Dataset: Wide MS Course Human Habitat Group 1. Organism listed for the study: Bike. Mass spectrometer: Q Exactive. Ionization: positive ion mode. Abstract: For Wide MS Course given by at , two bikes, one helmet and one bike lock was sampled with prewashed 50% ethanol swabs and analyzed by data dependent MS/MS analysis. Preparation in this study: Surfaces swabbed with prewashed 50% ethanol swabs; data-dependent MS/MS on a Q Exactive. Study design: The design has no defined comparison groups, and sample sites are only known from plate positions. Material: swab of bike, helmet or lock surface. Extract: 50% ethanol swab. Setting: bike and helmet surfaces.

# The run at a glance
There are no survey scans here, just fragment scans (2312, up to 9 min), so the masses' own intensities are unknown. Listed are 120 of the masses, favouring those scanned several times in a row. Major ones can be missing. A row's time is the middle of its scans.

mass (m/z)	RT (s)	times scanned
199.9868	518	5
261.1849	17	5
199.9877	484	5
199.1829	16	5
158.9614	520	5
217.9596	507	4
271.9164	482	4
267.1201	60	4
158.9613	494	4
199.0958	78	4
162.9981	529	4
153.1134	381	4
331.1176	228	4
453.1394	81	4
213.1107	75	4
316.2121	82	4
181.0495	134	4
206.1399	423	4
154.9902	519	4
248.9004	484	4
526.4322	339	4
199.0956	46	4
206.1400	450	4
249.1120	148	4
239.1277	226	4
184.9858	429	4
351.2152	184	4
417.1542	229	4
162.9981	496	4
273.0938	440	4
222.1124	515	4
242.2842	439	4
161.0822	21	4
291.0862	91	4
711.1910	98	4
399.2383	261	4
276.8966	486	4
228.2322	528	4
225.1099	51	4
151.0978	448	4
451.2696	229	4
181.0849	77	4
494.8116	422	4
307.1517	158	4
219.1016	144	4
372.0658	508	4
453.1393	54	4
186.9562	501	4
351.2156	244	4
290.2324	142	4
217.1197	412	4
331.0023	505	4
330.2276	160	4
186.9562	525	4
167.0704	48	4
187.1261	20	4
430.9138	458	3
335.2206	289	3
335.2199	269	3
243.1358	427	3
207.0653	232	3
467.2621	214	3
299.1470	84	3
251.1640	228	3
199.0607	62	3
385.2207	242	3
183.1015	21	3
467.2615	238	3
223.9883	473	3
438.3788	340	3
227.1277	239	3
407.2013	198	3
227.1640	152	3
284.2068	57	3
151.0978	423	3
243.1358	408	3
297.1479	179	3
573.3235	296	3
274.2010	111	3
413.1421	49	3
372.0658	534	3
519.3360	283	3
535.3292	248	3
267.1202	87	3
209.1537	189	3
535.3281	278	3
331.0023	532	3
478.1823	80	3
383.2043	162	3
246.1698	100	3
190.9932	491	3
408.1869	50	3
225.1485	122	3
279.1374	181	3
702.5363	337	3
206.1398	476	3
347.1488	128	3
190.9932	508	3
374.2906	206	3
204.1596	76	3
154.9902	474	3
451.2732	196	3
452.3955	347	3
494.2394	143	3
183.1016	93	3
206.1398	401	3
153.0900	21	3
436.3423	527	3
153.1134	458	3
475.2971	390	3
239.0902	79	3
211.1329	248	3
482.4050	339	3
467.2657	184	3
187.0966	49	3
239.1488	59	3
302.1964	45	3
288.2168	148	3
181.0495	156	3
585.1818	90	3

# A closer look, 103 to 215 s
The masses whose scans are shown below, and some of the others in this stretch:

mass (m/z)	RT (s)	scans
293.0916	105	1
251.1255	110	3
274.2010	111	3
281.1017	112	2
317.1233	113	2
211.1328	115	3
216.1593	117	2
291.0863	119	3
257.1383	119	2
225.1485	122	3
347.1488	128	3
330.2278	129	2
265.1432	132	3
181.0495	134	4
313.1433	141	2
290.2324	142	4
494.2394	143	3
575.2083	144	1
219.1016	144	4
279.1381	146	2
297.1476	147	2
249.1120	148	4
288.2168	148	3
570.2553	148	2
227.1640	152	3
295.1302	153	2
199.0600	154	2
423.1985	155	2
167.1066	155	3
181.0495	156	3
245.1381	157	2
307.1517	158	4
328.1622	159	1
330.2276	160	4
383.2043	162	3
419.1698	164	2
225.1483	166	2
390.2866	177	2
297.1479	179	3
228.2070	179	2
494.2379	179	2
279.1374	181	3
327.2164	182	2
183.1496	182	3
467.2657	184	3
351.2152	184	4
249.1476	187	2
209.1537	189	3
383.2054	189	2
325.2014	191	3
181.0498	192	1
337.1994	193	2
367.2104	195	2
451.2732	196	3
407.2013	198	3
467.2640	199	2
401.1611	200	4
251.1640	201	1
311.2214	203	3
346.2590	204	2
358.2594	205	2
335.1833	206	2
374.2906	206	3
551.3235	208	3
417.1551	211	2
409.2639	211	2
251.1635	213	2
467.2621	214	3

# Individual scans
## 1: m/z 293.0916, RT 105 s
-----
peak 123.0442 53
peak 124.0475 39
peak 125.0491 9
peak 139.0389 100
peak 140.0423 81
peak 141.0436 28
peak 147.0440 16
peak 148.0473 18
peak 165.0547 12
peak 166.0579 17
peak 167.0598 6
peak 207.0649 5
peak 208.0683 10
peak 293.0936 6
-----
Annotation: By mass alone: 139.0389 C7H7O3+, 123.0442 C7H7O2+. Tentative formulas, best first: C9H17N4O5S+, score 0.13. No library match.

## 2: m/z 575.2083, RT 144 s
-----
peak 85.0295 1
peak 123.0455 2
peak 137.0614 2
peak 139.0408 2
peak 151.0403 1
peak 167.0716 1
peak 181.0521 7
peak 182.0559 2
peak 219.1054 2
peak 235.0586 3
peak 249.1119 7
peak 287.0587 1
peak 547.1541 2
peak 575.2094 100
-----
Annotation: The ion is C27H36NaO12+. This scan alone may not settle the call.

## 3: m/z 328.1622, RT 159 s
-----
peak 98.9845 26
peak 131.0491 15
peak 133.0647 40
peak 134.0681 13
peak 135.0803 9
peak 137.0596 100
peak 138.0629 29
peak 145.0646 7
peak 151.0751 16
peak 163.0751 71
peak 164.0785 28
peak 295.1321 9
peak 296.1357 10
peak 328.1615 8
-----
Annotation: The ion is C20H23O4+. What was isolated is the M+1 isotope of that ion.

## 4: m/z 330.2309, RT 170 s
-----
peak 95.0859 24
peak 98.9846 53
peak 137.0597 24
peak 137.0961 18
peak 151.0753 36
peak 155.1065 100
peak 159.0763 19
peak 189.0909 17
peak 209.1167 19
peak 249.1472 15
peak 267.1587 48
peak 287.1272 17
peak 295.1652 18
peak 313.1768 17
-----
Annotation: By mass alone: 137.0961 C9H13O+, 95.0859 C7H11+. No confident formula. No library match.

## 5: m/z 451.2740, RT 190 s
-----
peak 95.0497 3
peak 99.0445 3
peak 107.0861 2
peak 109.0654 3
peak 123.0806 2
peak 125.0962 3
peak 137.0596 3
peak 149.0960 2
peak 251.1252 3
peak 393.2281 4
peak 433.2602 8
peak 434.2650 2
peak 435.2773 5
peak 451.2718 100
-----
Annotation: By mass alone: 149.0960 C10H13O+, 109.0654 C7H9O+, 107.0861 C8H11+, 99.0445 C5H7O2+, 95.0497 C6H7O+. No confident formula. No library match.

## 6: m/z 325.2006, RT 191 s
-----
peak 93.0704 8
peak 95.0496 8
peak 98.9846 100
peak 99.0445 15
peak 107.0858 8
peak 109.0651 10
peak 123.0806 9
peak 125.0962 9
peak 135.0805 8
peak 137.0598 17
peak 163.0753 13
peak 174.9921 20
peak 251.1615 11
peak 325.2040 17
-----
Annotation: Fragments: 163.0753 C10H11O2+, 137.0598 C8H9O2+, 99.0445 C5H7O2+. Ion formula probably C18H29O5+. Much of the strong signal is not assigned to this ion.

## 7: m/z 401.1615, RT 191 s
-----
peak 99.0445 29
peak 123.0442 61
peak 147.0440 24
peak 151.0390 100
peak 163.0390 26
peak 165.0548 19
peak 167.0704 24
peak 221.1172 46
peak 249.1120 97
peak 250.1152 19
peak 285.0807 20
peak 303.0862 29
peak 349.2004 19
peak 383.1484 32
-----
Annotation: By mass alone: 123.0442 C7H7O2+, 99.0445 C5H7O2+. No confident formula. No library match.

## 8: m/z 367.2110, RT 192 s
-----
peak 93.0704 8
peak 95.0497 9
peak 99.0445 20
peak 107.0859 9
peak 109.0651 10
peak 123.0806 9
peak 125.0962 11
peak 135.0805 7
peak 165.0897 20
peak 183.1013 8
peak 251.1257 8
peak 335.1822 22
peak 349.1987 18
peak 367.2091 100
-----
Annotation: By mass alone: 109.0651 C7H9O+, 107.0859 C8H11+, 99.0445 C5H7O2+, 95.0497 C6H7O+, 93.0704 C7H9+. No confident formula. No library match.

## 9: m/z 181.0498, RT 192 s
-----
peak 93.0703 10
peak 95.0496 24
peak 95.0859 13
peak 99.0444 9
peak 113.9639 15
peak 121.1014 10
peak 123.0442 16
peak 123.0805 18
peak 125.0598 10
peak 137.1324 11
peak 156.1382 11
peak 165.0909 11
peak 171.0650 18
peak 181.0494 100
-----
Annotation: Losses from the precursor: C3H2O3 to 95.0496. Likely Syringic acid, COc1cc(C(=O)O)cc(OC)c1O or a close isomer (C9H10O5, [M+H-H2O]+).

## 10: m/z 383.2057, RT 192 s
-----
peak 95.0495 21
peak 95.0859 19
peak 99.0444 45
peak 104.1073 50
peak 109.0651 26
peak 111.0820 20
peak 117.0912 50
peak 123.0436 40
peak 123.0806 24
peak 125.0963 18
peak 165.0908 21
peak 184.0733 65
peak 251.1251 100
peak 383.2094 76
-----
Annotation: By mass alone: 117.0912 C6H13O2+, 109.0651 C7H9O+, 104.1073 C5H14NO+, 99.0444 C5H7O2+, 95.0495 C6H7O+. No confident formula. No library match.

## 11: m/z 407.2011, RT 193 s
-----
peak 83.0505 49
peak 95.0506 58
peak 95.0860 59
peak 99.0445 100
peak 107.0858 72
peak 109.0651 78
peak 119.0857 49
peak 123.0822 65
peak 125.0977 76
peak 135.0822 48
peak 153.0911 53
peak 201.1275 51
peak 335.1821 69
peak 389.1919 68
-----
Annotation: Losses from the precursor: H2O to 389.1919. By mass alone: 119.0857 C9H11+, 109.0651 C7H9O+, 107.0858 C8H11+, 99.0445 C5H7O2+, 95.0860 C7H11+. No confident formula. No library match.

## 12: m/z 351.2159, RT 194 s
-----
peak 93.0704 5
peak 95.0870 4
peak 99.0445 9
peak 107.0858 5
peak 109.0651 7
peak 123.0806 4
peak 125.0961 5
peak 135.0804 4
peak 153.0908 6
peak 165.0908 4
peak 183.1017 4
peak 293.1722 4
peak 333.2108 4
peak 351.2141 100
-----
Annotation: By mass alone: 109.0651 C7H9O+, 107.0858 C8H11+, 99.0445 C5H7O2+, 93.0704 C7H9+. Tentative formulas, best first: C20H31O5+, score 0.33. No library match. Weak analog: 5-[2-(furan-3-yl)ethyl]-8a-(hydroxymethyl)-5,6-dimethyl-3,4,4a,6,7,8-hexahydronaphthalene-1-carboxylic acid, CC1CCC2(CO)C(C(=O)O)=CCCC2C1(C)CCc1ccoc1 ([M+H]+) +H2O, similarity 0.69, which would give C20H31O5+.

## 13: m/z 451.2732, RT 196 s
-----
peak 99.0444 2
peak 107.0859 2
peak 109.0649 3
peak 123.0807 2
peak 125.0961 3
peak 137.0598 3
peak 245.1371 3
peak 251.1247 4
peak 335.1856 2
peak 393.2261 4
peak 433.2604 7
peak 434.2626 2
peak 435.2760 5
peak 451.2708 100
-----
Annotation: By mass alone: 109.0649 C7H9O+, 107.0859 C8H11+, 99.0444 C5H7O2+. No confident formula. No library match.

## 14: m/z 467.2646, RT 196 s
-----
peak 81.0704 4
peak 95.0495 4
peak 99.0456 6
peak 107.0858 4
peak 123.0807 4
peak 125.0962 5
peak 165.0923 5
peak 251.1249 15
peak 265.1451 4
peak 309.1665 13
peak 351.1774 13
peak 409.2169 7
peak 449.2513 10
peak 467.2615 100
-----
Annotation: By mass alone: 107.0858 C8H11+, 95.0495 C6H7O+, 81.0704 C6H9+. No confident formula. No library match.

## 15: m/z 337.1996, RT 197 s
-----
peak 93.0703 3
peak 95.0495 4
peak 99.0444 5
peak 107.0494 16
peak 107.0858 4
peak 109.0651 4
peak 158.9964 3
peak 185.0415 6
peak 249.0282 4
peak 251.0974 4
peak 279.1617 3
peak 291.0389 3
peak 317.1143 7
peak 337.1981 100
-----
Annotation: By mass alone: 109.0651 C7H9O+, 107.0858 C8H11+, 107.0494 C7H7O+, 99.0444 C5H7O2+, 95.0495 C6H7O+. No confident formula. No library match.

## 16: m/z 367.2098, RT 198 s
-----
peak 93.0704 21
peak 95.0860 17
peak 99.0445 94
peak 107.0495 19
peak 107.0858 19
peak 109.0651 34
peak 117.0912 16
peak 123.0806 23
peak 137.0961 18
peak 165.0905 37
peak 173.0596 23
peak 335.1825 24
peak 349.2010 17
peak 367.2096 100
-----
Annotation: By mass alone: 109.0651 C7H9O+, 107.0858 C8H11+, 107.0495 C7H7O+, 99.0445 C5H7O2+, 93.0704 C7H9+. No confident formula. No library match.

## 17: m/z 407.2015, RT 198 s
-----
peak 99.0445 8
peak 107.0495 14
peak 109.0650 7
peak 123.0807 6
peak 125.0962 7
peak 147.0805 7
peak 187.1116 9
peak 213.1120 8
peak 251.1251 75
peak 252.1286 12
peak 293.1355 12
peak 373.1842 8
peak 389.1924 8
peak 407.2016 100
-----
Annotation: Losses from the precursor: H2O to 389.1924. By mass alone: 109.0650 C7H9O+, 107.0495 C7H7O+, 99.0445 C5H7O2+. No confident formula. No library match.

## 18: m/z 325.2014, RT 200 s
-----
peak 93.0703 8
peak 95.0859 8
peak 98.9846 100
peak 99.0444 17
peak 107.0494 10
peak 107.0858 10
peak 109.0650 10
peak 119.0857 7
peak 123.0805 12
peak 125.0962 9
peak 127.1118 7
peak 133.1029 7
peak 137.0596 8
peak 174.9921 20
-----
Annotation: Assigned ions: 107.0858 C8H11+, 107.0494 C7H7O+, 99.0444 C5H7O2+. Ion formula probably C18H29O5+. Much of the strong signal is not assigned to this ion.

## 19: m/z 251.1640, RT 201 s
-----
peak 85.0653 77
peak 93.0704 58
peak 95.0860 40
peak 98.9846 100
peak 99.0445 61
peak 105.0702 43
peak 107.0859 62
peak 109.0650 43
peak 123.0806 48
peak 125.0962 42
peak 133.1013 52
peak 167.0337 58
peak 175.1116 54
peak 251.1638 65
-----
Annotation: C15H23O3+; most likely C15H22O3 as [M+H]+. No structure assigned.
Chance of each structure for C15H22O3 [M+H]+:
  2-cis,4-trans-xanthoxin, CC(C=CC12OC1(C)CC(O)CC2(C)C)=CC=O (26%)
  CC(C=CC12OC(CC1(C)C)CC2(C)O)=CC=O (8%)
  pentadeca-3,12-diene-2,8,14-trione, CC(=O)C=CCCCC(=O)CCCC=CC(C)=O (4%)
  something else (62%)

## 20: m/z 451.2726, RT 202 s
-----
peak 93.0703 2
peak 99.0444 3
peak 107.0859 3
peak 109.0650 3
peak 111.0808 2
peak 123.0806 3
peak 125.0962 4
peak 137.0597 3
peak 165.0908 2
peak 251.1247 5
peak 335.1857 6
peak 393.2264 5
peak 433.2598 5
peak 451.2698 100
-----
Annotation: By mass alone: 111.0808 C7H11O+, 109.0650 C7H9O+, 107.0859 C8H11+, 99.0444 C5H7O2+, 93.0703 C7H9+. No confident formula. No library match.

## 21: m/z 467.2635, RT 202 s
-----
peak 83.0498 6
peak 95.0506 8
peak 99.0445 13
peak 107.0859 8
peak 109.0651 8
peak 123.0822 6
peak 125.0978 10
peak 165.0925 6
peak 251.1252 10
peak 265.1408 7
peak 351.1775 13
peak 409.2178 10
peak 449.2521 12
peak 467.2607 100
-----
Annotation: Ion formula probably C23H40NaO8+. This spectrum alone may not be enough to confirm it.

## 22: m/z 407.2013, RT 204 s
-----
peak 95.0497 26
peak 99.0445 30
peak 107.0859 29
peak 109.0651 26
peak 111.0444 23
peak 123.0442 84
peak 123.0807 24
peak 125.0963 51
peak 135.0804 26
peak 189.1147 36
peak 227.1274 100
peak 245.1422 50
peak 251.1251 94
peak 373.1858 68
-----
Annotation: By mass alone: 123.0442 C7H7O2+, 109.0651 C7H9O+, 107.0859 C8H11+, 99.0445 C5H7O2+, 95.0497 C6H7O+. No confident formula. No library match.

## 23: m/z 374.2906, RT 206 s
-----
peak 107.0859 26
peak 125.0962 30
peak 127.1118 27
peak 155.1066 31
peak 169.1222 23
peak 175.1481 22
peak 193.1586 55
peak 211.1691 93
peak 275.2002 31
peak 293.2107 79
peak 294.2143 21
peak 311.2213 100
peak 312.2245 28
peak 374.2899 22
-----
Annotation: Ion formula probably C20H40NO5+. This spectrum alone may not be enough to confirm it.

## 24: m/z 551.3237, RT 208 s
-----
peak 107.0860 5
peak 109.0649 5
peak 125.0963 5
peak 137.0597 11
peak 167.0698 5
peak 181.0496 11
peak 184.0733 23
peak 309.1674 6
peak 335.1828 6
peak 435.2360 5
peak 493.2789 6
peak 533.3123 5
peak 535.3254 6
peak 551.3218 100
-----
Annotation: Losses from the precursor: H2O to 533.3123. By mass alone: 109.0649 C7H9O+, 107.0860 C8H11+. No confident formula. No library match.

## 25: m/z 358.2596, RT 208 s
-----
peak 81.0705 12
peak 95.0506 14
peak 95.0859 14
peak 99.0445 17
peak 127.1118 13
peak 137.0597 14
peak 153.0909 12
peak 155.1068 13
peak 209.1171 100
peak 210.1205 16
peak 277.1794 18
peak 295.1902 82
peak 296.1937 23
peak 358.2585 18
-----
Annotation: By mass alone: 155.1068 C9H15O2+, 127.1118 C8H15O+, 99.0445 C5H7O2+, 95.0859 C7H11+, 81.0705 C6H9+. Tentative formulas, best first: C19H36NO5+, score 0.38. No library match.

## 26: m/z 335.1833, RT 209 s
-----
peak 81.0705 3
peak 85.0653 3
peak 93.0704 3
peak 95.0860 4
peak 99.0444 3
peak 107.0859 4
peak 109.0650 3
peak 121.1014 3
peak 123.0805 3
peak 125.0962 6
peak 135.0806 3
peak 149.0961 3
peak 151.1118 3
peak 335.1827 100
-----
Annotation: Ion formula probably C17H28NaO5+. This ion alone may not settle the call.

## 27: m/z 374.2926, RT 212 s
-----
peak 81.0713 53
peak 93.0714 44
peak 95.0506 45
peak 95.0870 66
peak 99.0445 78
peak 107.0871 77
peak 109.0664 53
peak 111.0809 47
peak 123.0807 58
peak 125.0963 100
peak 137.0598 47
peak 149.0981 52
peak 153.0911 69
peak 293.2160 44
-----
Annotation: By mass alone: 111.0809 C7H11O+, 99.0445 C5H7O2+. No confident formula. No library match.

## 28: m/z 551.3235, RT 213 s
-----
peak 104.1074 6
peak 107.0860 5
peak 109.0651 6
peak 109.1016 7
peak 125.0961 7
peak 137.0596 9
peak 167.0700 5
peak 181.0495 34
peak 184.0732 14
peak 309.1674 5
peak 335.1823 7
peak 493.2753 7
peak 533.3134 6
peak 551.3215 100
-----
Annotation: Losses from the precursor: H2O to 533.3134. By mass alone: 109.1016 C8H13+, 109.0651 C7H9O+, 107.0860 C8H11+, 104.1074 C5H14NO+. No confident formula. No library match.

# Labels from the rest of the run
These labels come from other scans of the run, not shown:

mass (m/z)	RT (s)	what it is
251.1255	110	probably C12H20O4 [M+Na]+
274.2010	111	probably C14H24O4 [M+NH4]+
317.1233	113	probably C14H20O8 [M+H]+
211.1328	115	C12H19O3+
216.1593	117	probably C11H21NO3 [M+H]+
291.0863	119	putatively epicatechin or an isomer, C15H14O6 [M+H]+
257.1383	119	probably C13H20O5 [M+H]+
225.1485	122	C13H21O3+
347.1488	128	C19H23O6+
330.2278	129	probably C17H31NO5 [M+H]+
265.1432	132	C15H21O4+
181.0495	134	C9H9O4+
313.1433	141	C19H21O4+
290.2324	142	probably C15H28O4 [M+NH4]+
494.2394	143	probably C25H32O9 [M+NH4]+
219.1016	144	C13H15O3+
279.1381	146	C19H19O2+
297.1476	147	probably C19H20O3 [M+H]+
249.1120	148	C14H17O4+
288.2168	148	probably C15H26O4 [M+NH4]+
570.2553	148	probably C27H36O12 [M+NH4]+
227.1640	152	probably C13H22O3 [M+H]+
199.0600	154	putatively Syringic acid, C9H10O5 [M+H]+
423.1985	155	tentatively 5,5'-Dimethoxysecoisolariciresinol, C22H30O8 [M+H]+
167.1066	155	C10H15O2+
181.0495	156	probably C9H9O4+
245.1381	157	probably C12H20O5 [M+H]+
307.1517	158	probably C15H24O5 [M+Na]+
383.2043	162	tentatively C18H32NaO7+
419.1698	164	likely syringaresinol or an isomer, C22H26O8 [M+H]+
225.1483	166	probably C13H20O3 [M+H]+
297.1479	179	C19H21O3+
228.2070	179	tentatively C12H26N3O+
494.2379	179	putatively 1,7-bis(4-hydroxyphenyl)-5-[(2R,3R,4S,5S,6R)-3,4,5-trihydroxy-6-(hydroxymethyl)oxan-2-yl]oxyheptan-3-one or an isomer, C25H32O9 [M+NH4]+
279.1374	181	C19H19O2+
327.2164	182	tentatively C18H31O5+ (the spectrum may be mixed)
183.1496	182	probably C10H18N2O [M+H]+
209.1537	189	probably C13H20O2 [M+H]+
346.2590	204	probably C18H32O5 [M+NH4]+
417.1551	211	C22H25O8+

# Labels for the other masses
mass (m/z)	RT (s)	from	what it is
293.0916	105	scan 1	unknown
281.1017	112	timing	probably [M+H-2H2O]+ of the molecule that gives 317.1233 (C14H20O8)
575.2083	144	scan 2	probably C27H36NaO12+
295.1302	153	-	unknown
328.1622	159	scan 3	perhaps an isotope peak of C20H23O4+
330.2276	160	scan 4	unknown
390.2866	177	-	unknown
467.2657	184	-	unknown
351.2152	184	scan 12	unknown
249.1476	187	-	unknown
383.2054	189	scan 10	unknown
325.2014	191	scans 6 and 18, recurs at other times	tentatively C18H29O5+ (the spectrum may be mixed) (perhaps background, or a peak's tail)
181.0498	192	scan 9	likely Syringic acid or an isomer, C9H10O5 [M+H-H2O]+
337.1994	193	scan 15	unknown
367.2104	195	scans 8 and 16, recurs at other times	unknown (perhaps background, or a peak's tail)
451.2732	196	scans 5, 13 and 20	unknown
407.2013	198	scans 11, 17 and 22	unknown
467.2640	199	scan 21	tentatively C23H40NaO8+
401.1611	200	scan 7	unknown
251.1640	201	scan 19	probably C15H22O3 [M+H]+
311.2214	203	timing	probably [M+H-H2O]+ of the molecule that gives 346.2590 (C18H32O5)
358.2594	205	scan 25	unknown
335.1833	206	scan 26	tentatively C17H28NaO5+
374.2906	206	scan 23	tentatively C20H40NO5+
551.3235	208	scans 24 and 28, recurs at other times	unknown (perhaps background, or a peak's tail)
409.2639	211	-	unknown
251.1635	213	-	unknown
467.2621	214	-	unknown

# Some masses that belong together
- At 113 s, 2 masses probably come from one molecule, C14H20O8: 317.1233 [M+H]+ and 281.1017 [M+H-2H2O]+.
- At 204 s, 2 masses probably come from one molecule, C18H32O5: 346.2590 [M+NH4]+ and 311.2214 [M+H-H2O]+.